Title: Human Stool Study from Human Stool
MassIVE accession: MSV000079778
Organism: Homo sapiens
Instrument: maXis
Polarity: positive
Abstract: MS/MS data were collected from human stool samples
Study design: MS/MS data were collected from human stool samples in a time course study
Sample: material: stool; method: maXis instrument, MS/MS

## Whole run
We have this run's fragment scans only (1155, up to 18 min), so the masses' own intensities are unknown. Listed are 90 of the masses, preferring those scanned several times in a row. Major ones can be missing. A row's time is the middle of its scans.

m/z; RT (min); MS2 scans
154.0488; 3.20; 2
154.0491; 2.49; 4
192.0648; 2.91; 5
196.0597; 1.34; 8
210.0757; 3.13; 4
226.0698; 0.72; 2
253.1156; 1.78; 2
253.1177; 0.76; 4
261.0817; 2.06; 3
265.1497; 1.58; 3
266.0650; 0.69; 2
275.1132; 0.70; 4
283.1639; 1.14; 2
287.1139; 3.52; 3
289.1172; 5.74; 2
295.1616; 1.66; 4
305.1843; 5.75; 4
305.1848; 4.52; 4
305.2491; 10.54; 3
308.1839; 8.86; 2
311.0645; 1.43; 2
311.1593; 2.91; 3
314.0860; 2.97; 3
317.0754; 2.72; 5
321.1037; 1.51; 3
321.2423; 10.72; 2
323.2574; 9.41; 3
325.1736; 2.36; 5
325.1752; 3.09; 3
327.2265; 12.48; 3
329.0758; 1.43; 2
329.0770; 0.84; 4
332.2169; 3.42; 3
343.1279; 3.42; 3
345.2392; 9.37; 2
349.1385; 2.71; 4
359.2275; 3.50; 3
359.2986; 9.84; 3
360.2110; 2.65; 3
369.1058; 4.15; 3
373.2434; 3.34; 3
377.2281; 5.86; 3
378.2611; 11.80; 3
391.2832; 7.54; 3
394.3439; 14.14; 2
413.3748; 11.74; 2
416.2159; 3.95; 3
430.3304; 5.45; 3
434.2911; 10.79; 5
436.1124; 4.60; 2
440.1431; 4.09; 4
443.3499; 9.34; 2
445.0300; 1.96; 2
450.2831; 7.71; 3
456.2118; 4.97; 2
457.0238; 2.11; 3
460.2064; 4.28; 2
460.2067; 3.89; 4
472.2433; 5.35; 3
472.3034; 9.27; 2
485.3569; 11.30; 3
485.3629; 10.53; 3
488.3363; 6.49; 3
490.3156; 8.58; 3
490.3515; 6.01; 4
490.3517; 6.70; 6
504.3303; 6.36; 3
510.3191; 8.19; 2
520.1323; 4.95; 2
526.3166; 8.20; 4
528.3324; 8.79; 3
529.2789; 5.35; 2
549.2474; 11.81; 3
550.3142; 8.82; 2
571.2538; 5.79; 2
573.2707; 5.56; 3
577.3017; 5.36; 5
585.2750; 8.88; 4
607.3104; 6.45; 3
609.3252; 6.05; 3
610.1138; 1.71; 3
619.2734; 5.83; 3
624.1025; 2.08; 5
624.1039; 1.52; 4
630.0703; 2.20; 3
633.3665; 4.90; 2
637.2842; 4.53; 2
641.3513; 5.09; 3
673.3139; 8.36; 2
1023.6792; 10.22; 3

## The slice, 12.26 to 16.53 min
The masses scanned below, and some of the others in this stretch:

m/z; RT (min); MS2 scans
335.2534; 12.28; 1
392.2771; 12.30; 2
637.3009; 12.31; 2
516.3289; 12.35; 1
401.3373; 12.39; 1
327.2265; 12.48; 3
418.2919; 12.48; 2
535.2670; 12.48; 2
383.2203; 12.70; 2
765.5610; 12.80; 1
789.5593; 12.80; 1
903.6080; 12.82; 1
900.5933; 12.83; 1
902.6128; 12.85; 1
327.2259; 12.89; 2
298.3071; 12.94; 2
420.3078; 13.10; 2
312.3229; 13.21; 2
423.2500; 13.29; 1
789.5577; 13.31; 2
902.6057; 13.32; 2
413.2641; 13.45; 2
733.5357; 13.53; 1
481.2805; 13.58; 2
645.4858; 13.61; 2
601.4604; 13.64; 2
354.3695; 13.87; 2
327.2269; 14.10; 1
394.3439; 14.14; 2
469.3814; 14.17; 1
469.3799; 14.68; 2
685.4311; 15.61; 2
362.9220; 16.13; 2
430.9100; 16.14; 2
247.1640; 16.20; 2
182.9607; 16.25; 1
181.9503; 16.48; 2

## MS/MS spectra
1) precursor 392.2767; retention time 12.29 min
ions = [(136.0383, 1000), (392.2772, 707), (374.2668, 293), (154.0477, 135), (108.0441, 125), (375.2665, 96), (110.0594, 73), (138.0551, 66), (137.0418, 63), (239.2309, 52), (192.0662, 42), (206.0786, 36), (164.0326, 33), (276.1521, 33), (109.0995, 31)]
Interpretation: Composition C23H38NO4+; not identified further. Class: Benzene and substituted derivatives.
Fragment ions:
  m/z 108.0441 C6H6NO+
  m/z 110.0594 C6H8NO+
  m/z 136.0383 C7H6NO2+
  m/z 138.0551 C7H8NO2+
  m/z 154.0477 C7H8NO3+
  m/z 192.0662 C10H10NO3+
  m/z 374.2668 C23H36NO3+
  m/z 392.2772 C23H38NO4+ (precursor)

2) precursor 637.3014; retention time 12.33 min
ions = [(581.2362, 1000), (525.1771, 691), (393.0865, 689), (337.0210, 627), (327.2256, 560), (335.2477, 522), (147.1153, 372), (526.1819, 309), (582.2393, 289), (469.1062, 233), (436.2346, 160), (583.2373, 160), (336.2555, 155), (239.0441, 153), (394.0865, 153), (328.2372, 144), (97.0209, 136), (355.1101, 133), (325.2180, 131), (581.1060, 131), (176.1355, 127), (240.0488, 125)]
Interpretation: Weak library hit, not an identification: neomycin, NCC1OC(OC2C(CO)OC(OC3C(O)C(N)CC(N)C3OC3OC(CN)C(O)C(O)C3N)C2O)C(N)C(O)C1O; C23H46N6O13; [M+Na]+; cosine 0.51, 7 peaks. Formula: undetermined. Mass differences fit C4H8 to 581.2362.

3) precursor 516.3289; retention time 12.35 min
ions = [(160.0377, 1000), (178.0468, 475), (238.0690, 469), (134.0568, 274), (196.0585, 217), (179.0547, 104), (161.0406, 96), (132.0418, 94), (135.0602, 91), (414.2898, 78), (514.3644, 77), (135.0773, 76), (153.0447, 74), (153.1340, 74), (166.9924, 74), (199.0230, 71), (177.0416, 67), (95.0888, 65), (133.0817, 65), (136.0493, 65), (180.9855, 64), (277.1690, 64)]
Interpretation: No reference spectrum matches. Formula: undetermined.

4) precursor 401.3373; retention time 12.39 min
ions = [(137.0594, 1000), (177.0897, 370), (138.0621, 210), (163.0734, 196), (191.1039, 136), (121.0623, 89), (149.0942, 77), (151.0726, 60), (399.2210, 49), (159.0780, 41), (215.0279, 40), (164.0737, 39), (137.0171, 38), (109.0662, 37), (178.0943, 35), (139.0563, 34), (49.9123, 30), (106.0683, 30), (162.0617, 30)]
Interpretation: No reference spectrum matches. Candidate ion formulas, none certain: C27H45O2+, score 0.45; C22H45N2O4+, score 0.12.

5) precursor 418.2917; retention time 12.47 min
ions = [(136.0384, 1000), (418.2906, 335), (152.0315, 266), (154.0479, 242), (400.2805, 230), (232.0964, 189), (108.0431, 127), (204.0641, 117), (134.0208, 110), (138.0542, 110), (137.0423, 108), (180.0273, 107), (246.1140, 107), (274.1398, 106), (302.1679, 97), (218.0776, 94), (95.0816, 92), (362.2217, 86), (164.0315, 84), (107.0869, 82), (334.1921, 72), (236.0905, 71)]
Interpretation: Tentatively the lipid FA 18:1 amide of 5-aminosalicylic acid (C25H39NO4, [M+H]+).
Fragment ions:
  m/z 108.0431 C6H6NO+
  m/z 136.0384 C7H6NO2+
  m/z 138.0542 C7H8NO2+
  m/z 154.0479 C7H8NO3+
  m/z 180.0273 C8H6NO4+
  m/z 204.0641 C11H10NO3+
  m/z 232.0964 C13H14NO3+
  m/z 236.0905 C12H14NO4+
  m/z 274.1398 C16H20NO3+
  m/z 400.2805 C25H38NO3+
  m/z 418.2906 C25H40NO4+ (precursor)

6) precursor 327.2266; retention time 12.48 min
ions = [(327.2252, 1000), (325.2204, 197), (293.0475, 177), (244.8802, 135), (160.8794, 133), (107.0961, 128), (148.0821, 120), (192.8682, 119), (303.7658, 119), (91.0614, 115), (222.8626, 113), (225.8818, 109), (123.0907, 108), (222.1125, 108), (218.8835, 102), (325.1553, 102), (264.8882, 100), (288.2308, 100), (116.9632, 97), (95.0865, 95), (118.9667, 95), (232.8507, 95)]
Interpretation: Tentative composition C20H32NaO2+. A better scan would help confirm this. Much of the strong signal is not assigned to this ion.

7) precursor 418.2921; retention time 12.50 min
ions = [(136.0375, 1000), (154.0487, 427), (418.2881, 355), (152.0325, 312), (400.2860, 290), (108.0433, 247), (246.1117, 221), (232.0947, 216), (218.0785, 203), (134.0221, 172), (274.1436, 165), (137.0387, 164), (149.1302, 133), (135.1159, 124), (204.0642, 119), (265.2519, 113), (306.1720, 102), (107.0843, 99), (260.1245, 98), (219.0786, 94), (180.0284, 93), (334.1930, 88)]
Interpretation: Tentatively the lipid FA 18:1 amide of 5-aminosalicylic acid (C25H39NO4, [M+H]+).
Fragment ions:
  m/z 107.0843 C8H11+
  m/z 108.0433 C6H6NO+
  m/z 134.0221 C7H4NO2+
  m/z 135.1159 C10H15+
  m/z 136.0375 C7H6NO2+
  m/z 149.1302 C11H17+
  m/z 152.0325 C7H6NO3+
  m/z 154.0487 C7H8NO3+
  m/z 180.0284 C8H6NO4+
  m/z 204.0642 C11H10NO3+
  m/z 218.0785 C12H12NO3+
  m/z 219.0786 C16H11O+
  m/z 232.0947 C13H14NO3+
  m/z 246.1117 C14H16NO3+
  m/z 260.1245 C15H18NO3+
  m/z 265.2519 C18H33O+
  m/z 274.1436 C16H20NO3+
  m/z 400.2860 C25H38NO3+
  m/z 418.2881 C25H40NO4+ (precursor)

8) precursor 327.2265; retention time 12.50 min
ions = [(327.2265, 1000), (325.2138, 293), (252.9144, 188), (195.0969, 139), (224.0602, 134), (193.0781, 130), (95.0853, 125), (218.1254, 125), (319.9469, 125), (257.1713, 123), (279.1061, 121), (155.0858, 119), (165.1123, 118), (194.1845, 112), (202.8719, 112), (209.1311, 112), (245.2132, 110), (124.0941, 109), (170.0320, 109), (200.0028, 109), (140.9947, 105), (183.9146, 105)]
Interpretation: Tentative composition C20H32NaO2+. A better scan would help confirm this. Much of the strong signal is not assigned to this ion.

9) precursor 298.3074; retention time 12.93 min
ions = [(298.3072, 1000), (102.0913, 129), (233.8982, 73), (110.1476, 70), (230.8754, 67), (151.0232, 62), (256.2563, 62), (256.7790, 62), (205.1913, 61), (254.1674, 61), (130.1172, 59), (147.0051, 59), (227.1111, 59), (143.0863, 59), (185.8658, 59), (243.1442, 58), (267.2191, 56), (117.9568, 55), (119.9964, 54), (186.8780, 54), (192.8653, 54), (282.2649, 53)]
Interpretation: Tentative composition C19H40NO+. A better scan would help confirm this.

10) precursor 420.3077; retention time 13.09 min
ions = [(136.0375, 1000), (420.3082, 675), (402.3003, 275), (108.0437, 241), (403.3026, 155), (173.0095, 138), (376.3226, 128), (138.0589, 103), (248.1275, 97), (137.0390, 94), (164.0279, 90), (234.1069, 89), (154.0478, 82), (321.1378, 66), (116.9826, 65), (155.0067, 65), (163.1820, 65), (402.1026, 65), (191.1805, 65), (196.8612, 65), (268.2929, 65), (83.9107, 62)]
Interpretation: Likely formula C25H41NO4 ([M+H]+, ion C25H42NO4+). Class: Benzene and substituted derivatives.
Fragment ions:
  m/z 108.0437 C6H6NO+
  m/z 136.0375 C7H6NO2+
  m/z 154.0478 C7H8NO3+
  m/z 248.1275 C14H18NO3+
  m/z 402.3003 C25H40NO3+
  m/z 420.3082 C25H42NO4+ (precursor)

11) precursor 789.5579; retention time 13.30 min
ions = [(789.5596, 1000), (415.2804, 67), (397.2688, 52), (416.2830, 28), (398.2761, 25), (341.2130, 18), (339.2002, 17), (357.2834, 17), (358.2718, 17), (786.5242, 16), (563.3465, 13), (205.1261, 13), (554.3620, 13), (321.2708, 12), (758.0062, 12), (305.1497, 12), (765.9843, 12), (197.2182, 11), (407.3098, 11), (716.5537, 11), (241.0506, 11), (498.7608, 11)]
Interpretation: Tentative composition C48H78NaO7+. A better scan would help confirm this.

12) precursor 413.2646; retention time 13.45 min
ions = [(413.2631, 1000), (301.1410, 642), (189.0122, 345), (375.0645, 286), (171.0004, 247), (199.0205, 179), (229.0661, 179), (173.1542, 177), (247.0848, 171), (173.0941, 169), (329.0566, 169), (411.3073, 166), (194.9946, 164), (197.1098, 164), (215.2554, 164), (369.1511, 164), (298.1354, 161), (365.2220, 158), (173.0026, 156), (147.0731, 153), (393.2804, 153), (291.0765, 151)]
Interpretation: Tentative composition C24H38NaO4+. Much of the strong signal is not assigned to this ion.

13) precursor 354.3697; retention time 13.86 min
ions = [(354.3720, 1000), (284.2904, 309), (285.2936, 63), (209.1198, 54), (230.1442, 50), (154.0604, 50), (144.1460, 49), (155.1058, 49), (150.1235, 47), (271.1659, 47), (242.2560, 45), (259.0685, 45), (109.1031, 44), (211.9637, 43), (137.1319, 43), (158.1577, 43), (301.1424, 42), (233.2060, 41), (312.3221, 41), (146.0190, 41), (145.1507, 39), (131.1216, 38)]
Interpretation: Composition C23H48NO+; not identified further. A better scan would help confirm this.

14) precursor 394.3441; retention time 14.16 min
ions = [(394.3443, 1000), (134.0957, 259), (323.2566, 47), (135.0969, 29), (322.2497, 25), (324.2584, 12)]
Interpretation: [M+H]+ of C28H43N, probably DODPA, CC(C)(C)CC(C)(C)c1ccc(Nc2ccc(C(C)(C)CC(C)(C)C)cc2)cc1. Class: Benzene and substituted derivatives.
Fragment ions:
  m/z 134.0957 C9H12N+
  m/z 322.2497 C23H32N+ (*C(C)(C)c1ccc(Nc2ccc(C(C)(C)CC(C)(C)C)cc2)cc1)
  m/z 394.3443 C28H44N+ (precursor)
Structure candidates for C28H43N [M+H]+, most likely first:
  DODPA, CC(C)(C)CC(C)(C)c1ccc(Nc2ccc(C(C)(C)CC(C)(C)C)cc2)cc1, p=0.71
  CCCCCC(C)(C)c1ccc(Nc2ccc(C(C)(C)CCCCC)cc2)cc1, p=0.12
  CCC(C)(C)C(C)(C)c1ccc(Nc2ccc(C(C)(C)C(C)(C)CC)cc2)cc1, p=0.04
  not listed, p=0.13

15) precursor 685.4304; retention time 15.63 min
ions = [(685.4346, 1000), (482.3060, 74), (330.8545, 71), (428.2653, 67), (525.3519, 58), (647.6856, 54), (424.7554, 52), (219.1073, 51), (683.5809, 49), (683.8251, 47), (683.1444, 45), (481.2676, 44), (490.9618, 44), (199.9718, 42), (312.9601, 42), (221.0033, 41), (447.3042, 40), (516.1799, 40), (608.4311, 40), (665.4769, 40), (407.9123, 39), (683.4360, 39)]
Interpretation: Tentative composition C42H63NaO4P+. Another ion of the same compound would help confirm this.

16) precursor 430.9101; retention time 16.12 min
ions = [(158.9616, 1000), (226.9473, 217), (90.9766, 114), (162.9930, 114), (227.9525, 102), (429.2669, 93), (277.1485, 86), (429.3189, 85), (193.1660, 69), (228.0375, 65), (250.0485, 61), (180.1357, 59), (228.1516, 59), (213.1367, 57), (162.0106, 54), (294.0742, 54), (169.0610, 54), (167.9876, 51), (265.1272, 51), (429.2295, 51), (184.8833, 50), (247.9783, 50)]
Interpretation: Reads as salt cluster ion. A better scan would help confirm this.

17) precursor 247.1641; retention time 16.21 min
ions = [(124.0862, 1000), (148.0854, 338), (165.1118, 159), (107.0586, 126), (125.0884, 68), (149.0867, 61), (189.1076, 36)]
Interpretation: Tentative composition C12H19N6+.
Fragment ions:
  m/z 107.0586 C6H7N2+
  m/z 124.0862 C6H10N3+
  m/z 148.0854 C8H10N3+
  m/z 165.1118 C8H13N4+

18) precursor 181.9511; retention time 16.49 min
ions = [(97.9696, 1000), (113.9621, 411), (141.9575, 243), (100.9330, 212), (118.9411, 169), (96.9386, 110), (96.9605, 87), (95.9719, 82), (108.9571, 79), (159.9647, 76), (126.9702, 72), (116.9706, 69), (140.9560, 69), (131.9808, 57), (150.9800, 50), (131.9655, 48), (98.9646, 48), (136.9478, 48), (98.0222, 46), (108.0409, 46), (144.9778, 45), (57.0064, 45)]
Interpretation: Reads as inorganic or metal-containing ion.

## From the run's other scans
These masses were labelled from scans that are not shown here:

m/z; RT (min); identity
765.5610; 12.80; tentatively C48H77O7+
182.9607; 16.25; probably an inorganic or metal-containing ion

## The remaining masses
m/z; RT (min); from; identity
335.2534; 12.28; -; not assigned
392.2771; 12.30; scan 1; C23H38NO4+
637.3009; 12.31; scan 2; not assigned
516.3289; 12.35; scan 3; not assigned
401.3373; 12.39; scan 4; not assigned
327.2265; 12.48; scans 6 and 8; tentatively C20H32NaO2+ (the spectrum may be mixed)
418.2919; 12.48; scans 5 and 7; tentatively FA 18:1 amide of 5-aminosalicylic acid, C25H39NO4 [M+H]+
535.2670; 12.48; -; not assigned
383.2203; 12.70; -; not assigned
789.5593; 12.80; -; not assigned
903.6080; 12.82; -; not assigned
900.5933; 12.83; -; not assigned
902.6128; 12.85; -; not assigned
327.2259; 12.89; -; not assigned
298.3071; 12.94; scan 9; tentatively C19H40NO+
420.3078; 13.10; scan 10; probably C25H41NO4 [M+H]+
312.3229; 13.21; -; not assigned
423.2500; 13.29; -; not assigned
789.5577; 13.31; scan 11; tentatively C48H78NaO7+
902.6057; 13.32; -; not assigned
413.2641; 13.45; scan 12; tentatively C24H38NaO4+ (the spectrum may be mixed)
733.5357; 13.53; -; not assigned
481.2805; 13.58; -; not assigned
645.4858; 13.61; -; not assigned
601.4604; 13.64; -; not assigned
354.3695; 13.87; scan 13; probably C23H48NO+
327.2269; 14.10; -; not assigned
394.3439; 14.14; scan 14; likely DODPA, C28H43N [M+H]+, usually a lab contaminant
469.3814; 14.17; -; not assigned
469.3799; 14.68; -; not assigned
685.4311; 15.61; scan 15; tentatively C42H63NaO4P+
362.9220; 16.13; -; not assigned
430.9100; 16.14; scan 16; probably a salt cluster ion
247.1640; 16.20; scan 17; tentatively C12H19N6+
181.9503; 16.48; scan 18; probably an inorganic or metal-containing ion